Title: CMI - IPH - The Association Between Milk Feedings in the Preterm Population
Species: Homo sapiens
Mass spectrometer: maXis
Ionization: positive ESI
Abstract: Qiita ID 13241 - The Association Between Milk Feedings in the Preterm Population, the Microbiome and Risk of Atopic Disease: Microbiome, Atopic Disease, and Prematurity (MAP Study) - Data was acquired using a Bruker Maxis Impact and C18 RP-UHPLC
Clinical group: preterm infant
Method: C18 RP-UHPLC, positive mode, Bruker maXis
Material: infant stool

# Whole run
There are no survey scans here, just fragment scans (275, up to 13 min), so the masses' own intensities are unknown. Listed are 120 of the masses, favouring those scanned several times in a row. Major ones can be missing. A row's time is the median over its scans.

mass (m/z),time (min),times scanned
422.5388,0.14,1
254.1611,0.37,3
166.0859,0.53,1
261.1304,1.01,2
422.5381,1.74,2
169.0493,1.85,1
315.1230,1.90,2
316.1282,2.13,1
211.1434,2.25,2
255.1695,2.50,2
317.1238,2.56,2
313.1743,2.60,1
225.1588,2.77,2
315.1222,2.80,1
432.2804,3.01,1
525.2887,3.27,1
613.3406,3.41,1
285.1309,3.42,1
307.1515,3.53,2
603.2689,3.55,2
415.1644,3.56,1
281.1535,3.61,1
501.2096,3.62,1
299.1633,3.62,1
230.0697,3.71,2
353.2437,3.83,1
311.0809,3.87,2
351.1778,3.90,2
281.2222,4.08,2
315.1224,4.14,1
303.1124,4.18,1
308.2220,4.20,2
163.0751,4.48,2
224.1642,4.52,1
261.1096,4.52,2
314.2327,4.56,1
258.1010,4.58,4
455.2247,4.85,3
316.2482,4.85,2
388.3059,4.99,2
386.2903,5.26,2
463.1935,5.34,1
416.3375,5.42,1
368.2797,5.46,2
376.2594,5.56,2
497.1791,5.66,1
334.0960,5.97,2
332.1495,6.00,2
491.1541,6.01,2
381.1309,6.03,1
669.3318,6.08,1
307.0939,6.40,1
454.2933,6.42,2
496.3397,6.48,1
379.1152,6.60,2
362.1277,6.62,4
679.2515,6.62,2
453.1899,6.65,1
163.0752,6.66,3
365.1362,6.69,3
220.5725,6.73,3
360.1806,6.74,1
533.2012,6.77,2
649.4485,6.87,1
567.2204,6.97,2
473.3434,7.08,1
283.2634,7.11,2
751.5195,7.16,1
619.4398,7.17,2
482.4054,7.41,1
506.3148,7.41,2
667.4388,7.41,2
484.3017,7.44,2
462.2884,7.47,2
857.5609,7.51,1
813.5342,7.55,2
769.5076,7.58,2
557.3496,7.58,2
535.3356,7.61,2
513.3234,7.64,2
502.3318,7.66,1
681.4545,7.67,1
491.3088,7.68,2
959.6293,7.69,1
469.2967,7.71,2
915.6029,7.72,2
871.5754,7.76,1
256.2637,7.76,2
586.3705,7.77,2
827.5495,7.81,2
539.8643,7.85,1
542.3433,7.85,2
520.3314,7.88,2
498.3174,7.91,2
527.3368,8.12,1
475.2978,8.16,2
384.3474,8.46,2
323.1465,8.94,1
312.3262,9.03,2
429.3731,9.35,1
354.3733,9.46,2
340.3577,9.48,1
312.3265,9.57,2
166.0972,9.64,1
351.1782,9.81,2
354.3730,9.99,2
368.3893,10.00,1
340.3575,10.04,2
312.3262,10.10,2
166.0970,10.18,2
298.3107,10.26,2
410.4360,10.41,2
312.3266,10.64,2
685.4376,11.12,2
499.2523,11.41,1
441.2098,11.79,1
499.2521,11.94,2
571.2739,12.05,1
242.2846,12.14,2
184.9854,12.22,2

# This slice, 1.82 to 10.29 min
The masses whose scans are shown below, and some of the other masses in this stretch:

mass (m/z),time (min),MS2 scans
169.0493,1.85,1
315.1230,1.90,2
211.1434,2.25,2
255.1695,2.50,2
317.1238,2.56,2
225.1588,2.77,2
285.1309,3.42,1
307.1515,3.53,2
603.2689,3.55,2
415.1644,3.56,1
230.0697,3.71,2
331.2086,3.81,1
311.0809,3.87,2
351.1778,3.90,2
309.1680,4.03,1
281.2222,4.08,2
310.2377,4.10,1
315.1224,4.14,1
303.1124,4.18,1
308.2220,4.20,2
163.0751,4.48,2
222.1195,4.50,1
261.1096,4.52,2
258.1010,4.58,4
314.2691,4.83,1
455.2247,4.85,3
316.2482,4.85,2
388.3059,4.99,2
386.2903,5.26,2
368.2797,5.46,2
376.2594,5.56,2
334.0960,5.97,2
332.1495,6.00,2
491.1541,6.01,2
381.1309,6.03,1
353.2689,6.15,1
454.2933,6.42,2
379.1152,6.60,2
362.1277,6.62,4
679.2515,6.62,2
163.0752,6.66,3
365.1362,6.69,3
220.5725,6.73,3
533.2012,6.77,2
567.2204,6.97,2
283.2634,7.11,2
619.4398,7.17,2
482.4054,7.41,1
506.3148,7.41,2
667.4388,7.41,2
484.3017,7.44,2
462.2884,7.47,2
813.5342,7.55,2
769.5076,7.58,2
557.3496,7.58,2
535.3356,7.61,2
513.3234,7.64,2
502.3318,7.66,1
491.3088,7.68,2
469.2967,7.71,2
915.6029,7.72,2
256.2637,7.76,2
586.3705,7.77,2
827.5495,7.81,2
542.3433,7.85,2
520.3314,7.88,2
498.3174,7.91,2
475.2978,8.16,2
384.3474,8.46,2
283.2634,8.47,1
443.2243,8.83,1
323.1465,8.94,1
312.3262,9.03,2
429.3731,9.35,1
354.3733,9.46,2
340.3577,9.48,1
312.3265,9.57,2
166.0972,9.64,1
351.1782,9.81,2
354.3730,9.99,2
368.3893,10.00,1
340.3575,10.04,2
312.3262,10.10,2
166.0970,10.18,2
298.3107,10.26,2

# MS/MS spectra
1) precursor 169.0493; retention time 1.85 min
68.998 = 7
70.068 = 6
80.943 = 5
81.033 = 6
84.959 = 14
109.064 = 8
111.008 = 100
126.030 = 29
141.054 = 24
Tentatively 2,6-Dimethoxyquinone, COC1=CC(=O)C=C(OC)C1=O (C8H8O4, [M+H]+). Class: Organooxygen compounds.
Peak formulas, by exact mass:
m/z 141.054 C7H9O3+
m/z 126.030 C6H6O3+•
m/z 111.008 C5H3O3+
m/z 81.033 C5H5O+
m/z 68.998 C3HO2+
Chance of each structure for C8H8O4 [M+H]+:
2,6-Dimethoxyquinone, COC1=CC(=O)C=C(OC)C1=O (0.59)
2,5-Dimethoxy-1,4-benzoquinone, COC1=CC(=O)C(OC)=CC1=O (0.14)
4,5-dimethoxycyclohexa-3,5-diene-1,2-dione, COC1=CC(=O)C(=O)C=C1OC (0.05)
3,5-dimethoxycyclohexa-3,5-diene-1,2-dione, COC1=CC(=O)C(=O)C(OC)=C1 (0.04)
something else (0.18)

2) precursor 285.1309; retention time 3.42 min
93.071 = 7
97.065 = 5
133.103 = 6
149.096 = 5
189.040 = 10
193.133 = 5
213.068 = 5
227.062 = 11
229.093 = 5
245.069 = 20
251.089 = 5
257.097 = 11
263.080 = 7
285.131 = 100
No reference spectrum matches. Formula: undetermined. Fragments with one fitting formula: 93.071 C7H9+.

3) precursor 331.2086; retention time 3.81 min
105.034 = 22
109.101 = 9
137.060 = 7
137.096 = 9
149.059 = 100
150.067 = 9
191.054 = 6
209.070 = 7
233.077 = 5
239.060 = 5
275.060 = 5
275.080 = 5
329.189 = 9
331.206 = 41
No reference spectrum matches. Ranked ion formulas (unconfirmed): C15H32NaO6+, score 0.12. Fragments with one fitting formula: 109.101 C8H13+.

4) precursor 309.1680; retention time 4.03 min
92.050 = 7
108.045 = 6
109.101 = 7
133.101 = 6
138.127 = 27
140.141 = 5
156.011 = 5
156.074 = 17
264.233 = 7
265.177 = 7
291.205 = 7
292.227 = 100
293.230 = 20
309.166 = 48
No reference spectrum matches. Formula: undetermined. Fragments with one fitting formula: 133.101 C10H13+, 109.101 C8H13+, 108.045 C6H6NO+, 92.050 C6H6N+.

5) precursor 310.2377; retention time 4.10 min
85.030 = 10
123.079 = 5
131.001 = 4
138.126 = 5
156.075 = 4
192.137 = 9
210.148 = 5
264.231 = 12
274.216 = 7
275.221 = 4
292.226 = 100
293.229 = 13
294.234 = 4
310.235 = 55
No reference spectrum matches. Ranked ion formulas (unconfirmed): C18H32NO3+, score 0.96. If right, neutral C18H31NO3, [M+H]+. If C18H32NO3+: fragment formulas: 292.226 C18H30NO2+, 274.216 C18H28NO+, 264.231 C17H30NO+, 210.148 C12H20NO2+. Precursor loses H2O to 292.226.

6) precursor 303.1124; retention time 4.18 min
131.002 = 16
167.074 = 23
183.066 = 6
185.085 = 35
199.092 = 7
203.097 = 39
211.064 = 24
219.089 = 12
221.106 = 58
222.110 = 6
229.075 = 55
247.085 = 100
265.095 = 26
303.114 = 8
Reads as metal adduct ion.

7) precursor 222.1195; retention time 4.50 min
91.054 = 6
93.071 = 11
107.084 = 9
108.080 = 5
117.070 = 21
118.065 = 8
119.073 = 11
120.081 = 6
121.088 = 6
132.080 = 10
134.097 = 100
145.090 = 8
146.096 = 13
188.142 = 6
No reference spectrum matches. Formula: undetermined. Fragments with one fitting formula: 146.096 C10H12N+, 108.080 C7H10N+.

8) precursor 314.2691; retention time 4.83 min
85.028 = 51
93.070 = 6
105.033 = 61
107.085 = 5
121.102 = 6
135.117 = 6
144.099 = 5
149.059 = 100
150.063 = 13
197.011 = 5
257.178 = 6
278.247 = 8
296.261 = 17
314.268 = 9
Composition C18H36NO3+; not identified further.
Peak formulas, by exact mass:
m/z 314.268 precursor
m/z 296.261 C18H34NO2+
m/z 278.247 C18H32NO+
m/z 135.117 C10H15+
m/z 121.102 C9H13+
m/z 107.085 C8H11+
m/z 105.033 C7H5O+
m/z 93.070 C7H9+
m/z 85.028 C4H5O2+

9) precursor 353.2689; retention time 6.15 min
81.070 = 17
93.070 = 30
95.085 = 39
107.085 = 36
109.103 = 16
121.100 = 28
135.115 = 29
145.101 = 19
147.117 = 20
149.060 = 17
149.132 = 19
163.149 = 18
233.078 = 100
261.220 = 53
Composition C21H37O4+; not identified further.
Peak formulas, by exact mass:
m/z 261.220 C18H29O+
m/z 163.149 C12H19+
m/z 149.132 C11H17+
m/z 149.060 C9H9O2+
m/z 147.117 C11H15+
m/z 145.101 C11H13+
m/z 107.085 C8H11+
m/z 95.085 C7H11+
m/z 93.070 C7H9+
m/z 81.070 C6H9+

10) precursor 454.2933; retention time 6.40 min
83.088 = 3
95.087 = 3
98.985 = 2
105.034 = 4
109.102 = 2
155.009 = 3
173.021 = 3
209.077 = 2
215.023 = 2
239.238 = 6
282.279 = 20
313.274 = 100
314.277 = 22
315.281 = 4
lysophosphatidylethanolamine; LPE 16:0; C21H44NO7P; [M+H]+. The spectrum gives chain length, not branching or attachment site.
Peak formulas, by exact mass:
m/z 313.274 C19H37O3+
m/z 282.279 C18H36NO+
m/z 239.238 C16H31O+

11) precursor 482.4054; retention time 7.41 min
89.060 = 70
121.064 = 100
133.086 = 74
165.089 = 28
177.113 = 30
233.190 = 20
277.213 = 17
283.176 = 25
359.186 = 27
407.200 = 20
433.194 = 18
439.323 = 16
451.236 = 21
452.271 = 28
Ion formula probably C25H56NO7+. This spectrum alone may not be enough to confirm it.
Peak formulas, by exact mass:
m/z 283.176 C12H27O7+
m/z 233.190 C16H25O+
m/z 121.064 C8H9O+
Chance of each structure for C25H52O7 [M+NH4]+:
CCCCCCCCCCCCCOCCOCCOCCOCCOCCOCCO (0.18)
CCCCCCCCCCCC(C)OCCOCCOCCOCCOCCOCCO (in silico) (0.04)
something else (0.78)

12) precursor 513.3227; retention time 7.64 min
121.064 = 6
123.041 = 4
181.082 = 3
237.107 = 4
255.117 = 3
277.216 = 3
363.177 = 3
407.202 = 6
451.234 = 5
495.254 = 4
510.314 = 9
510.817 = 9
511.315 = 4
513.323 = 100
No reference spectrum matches. Formula: undetermined.

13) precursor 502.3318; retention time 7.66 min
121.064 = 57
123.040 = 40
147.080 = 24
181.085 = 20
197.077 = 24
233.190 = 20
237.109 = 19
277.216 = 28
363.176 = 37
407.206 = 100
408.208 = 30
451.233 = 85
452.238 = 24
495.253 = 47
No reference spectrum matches. Formula: undetermined.

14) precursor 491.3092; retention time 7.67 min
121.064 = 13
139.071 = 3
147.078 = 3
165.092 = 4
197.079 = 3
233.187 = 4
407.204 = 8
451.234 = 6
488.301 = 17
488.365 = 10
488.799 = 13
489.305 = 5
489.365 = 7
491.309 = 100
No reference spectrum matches. Formula: undetermined.

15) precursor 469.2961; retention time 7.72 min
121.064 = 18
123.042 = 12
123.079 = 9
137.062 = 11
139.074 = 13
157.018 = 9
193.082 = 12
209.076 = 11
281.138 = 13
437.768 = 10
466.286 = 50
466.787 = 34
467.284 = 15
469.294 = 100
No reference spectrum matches. Formula: undetermined.

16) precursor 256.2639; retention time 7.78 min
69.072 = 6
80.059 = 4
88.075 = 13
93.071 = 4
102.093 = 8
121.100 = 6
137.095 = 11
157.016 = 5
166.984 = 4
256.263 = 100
Likely formula C16H33NO ([M+H]+, ion C16H34NO+).

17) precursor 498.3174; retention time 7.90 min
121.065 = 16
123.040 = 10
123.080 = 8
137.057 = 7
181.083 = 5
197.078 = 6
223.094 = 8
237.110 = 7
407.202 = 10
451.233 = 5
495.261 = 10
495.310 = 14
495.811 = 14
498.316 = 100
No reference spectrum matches. Formula: undetermined.

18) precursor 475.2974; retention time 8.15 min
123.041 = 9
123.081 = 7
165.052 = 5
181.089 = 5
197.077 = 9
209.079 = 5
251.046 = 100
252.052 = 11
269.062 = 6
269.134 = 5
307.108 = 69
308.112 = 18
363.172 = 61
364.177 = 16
Likely formula C28H43O4P ([M+H]+, ion C28H44O4P+).
Peak formulas, by exact mass:
m/z 363.172 C20H28O4P+
m/z 307.108 C16H20O4P+
m/z 251.046 C12H12O4P+
m/z 123.081 C8H11O+

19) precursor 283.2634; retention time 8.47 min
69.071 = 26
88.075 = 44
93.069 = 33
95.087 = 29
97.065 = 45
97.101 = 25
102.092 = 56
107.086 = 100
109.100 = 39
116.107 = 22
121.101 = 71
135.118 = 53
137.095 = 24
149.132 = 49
Likely formula C18H34O2 ([M+H]+, ion C18H35O2+).
Peak formulas, by exact mass:
m/z 149.132 C11H17+
m/z 137.095 C9H13O+
m/z 135.118 C10H15+
m/z 121.101 C9H13+
m/z 109.100 C8H13+
m/z 107.086 C8H11+
m/z 97.101 C7H13+
m/z 97.065 C6H9O+
m/z 69.071 C5H9+

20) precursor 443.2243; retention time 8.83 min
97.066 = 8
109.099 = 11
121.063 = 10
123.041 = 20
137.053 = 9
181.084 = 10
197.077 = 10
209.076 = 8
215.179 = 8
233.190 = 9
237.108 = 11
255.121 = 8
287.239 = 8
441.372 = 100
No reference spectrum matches. Formula: undetermined. Fragments with one fitting formula: 97.066 C6H9O+.

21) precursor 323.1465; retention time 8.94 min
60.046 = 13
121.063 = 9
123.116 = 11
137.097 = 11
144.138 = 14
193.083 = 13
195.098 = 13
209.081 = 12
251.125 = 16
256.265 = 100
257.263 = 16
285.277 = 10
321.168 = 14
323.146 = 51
Ion formula probably C15H24NaO6+. This spectrum alone may not be enough to confirm it. Some main peaks are unassigned, so the spectrum may be mixed.

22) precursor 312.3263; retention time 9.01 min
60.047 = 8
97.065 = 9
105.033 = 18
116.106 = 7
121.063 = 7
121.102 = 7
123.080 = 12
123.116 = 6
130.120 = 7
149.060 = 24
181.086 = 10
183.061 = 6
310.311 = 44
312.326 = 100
Ion formula probably C20H42NO+.

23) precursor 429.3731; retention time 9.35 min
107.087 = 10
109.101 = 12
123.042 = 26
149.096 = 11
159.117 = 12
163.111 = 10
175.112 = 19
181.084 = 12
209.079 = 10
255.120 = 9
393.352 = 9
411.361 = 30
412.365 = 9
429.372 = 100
Composition C29H49O2+; not identified further.

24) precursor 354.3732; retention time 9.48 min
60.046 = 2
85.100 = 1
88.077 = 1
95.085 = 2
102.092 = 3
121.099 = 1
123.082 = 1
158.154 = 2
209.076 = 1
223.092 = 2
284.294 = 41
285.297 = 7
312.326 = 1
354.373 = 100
Likely formula C23H47NO ([M+H]+, ion C23H48NO+). Class: Fatty Acyls.
Peak formulas, by exact mass:
m/z 354.373 precursor
m/z 284.294 C18H38NO+
m/z 158.154 C9H20NO+
m/z 102.092 C5H12NO+
m/z 95.085 C7H11+

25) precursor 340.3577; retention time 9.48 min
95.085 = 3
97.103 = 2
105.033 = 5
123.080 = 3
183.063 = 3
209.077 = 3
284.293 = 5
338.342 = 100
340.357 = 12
Composition C22H46NO+; not identified further.

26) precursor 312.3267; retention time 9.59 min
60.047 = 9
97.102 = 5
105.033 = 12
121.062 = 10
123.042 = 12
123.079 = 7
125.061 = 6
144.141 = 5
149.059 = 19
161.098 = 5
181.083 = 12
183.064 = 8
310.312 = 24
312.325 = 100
Ion formula probably C20H42NO+. This scan alone may not settle the call.

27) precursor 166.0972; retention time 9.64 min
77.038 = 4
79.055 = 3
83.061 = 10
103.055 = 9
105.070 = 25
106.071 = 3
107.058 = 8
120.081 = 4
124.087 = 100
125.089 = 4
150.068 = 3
Ion formula probably C8H12N3O+.
Peak formulas, by exact mass:
m/z 124.087 C6H10N3+
m/z 83.061 C4H7N2+

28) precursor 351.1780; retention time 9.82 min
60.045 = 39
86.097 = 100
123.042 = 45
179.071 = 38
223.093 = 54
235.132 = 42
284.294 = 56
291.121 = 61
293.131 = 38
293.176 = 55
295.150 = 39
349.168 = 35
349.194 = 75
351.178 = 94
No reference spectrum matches. Formula: undetermined. Fragments with one fitting formula: 86.097 C5H12N+, 60.045 C2H6NO+. Possible markers: 86.097 (leucine or isoleucine immonium).

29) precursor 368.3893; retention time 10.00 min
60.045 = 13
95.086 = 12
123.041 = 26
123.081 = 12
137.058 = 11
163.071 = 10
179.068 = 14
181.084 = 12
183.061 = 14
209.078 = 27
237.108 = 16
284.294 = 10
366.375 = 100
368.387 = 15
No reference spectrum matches. Ranked ion formulas (unconfirmed): C24H50NO+, score 0.47. Fragments with one fitting formula: 123.081 C8H11O+, 95.086 C7H11+, 60.045 C2H6NO+.

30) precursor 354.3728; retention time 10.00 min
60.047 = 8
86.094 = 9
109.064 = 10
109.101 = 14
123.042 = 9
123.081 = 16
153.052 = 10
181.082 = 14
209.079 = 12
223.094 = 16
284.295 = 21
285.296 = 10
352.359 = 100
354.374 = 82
Composition C23H48NO+; not identified further.

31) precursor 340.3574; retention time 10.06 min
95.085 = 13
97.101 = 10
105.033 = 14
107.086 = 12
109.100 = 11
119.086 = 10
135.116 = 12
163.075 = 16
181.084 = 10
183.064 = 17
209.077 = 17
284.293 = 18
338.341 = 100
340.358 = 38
Composition C22H46NO+; not identified further. This scan alone may not settle the call.

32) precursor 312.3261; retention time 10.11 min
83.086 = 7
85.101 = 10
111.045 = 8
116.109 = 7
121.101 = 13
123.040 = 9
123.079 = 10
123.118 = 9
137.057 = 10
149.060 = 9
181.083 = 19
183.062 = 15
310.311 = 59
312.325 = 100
Likely formula C20H41NO ([M+H]+, ion C20H42NO+).

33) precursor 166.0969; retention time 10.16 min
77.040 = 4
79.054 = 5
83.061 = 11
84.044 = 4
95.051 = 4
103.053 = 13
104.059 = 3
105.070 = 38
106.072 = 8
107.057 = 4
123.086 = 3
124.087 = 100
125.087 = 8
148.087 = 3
Ion formula probably C8H12N3O+.
Peak formulas, by exact mass:
m/z 124.087 C6H10N3+
m/z 83.061 C4H7N2+
m/z 79.054 C6H7+
m/z 77.040 C6H5+

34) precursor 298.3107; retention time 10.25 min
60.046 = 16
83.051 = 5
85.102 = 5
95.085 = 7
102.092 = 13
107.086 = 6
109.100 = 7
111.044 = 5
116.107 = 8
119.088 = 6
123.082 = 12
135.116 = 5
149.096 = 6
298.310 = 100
Likely formula C19H39NO ([M+H]+, ion C19H40NO+).

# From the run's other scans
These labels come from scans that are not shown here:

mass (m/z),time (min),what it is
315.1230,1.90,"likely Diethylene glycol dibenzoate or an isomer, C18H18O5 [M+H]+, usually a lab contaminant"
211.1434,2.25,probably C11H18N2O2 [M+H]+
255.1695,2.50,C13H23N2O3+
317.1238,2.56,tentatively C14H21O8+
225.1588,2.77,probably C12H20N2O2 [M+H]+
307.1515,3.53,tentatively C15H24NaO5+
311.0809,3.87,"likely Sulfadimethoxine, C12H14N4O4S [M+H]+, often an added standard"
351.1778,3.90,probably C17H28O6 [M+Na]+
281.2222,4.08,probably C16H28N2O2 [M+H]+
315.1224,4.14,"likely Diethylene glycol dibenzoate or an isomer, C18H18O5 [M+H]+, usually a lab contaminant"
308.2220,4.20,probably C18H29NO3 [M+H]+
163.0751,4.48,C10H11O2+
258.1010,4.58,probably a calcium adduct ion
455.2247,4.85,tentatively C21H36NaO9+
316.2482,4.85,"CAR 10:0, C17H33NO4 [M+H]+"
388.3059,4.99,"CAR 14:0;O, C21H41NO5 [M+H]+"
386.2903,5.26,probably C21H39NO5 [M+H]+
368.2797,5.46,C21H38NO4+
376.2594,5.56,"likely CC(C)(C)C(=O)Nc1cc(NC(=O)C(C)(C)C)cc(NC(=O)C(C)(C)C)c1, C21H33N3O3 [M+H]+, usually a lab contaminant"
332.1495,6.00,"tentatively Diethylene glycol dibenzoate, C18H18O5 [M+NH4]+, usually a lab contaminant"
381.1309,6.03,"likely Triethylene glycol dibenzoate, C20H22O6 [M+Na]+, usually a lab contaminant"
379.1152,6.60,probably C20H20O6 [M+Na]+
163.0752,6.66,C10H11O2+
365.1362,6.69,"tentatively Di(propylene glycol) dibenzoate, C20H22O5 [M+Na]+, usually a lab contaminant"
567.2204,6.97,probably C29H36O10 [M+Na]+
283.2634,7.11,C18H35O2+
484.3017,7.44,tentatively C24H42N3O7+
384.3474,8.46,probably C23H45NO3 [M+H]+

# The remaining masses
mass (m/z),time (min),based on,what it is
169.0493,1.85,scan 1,"tentatively 2,6-Dimethoxyquinone, C8H8O4 [M+H]+"
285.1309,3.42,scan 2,unknown
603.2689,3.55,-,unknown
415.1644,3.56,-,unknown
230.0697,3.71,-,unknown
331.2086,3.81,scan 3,unknown
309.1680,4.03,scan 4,unknown
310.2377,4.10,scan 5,unknown
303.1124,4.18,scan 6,probably a metal adduct ion
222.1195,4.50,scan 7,unknown
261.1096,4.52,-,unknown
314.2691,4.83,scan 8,C18H36NO3+
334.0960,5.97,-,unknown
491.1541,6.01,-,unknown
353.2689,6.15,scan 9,C21H37O4+
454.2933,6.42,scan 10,"LPE 16:0, C21H44NO7P [M+H]+"
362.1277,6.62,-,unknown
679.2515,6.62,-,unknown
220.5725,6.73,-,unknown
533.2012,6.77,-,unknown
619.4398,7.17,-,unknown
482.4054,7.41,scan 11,tentatively C25H56NO7+
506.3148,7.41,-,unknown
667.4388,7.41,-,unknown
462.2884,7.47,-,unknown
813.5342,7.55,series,"probably a PEG-type polymer or detergent, one of a series 44.026 Da apart in neutral mass"
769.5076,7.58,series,"probably a PEG-type polymer or detergent, one of a series 44.026 Da apart in neutral mass"
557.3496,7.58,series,"probably a PEG-type polymer or detergent, one of a series 44.026 Da apart in neutral mass"
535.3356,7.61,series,"probably a PEG-type polymer or detergent, one of a series 44.026 Da apart in neutral mass"
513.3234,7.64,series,"probably a PEG-type polymer or detergent, one of a series 44.026 Da apart in neutral mass"
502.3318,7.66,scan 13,unknown
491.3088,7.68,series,"probably a PEG-type polymer or detergent, one of a series 44.026 Da apart in neutral mass"
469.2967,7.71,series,"probably a PEG-type polymer or detergent, one of a series 44.026 Da apart in neutral mass"
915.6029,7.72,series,"probably a PEG-type polymer or detergent, one of a series 44.026 Da apart in neutral mass"
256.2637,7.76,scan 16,probably C16H33NO [M+H]+
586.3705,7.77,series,"probably a PEG-type polymer or detergent, one of a series 44.026 Da apart in neutral mass"
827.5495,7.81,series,"probably a PEG-type polymer or detergent, one of a series 44.026 Da apart in neutral mass"
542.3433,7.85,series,"probably a PEG-type polymer or detergent, one of a series 44.026 Da apart in neutral mass"
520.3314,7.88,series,"probably a PEG-type polymer or detergent, one of a series 44.026 Da apart in neutral mass"
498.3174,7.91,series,"probably a PEG-type polymer or detergent, one of a series 44.026 Da apart in neutral mass"
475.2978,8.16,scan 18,probably C28H43O4P [M+H]+
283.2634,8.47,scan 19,probably C18H34O2 [M+H]+
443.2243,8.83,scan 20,unknown
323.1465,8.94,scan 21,tentatively C15H24NaO6+ (the spectrum may be mixed)
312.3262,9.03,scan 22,tentatively C20H42NO+
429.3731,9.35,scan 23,probably C29H49O2+
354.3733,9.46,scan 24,probably C23H47NO [M+H]+
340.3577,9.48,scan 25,probably C22H46NO+
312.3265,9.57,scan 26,tentatively C20H42NO+
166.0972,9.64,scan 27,tentatively C8H12N3O+
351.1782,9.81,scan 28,unknown
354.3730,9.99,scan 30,probably C23H48NO+
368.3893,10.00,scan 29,unknown
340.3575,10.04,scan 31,probably C22H46NO+
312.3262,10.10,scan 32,probably C20H41NO [M+H]+
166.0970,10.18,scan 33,tentatively C8H12N3O+
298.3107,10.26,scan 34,probably C19H39NO [M+H]+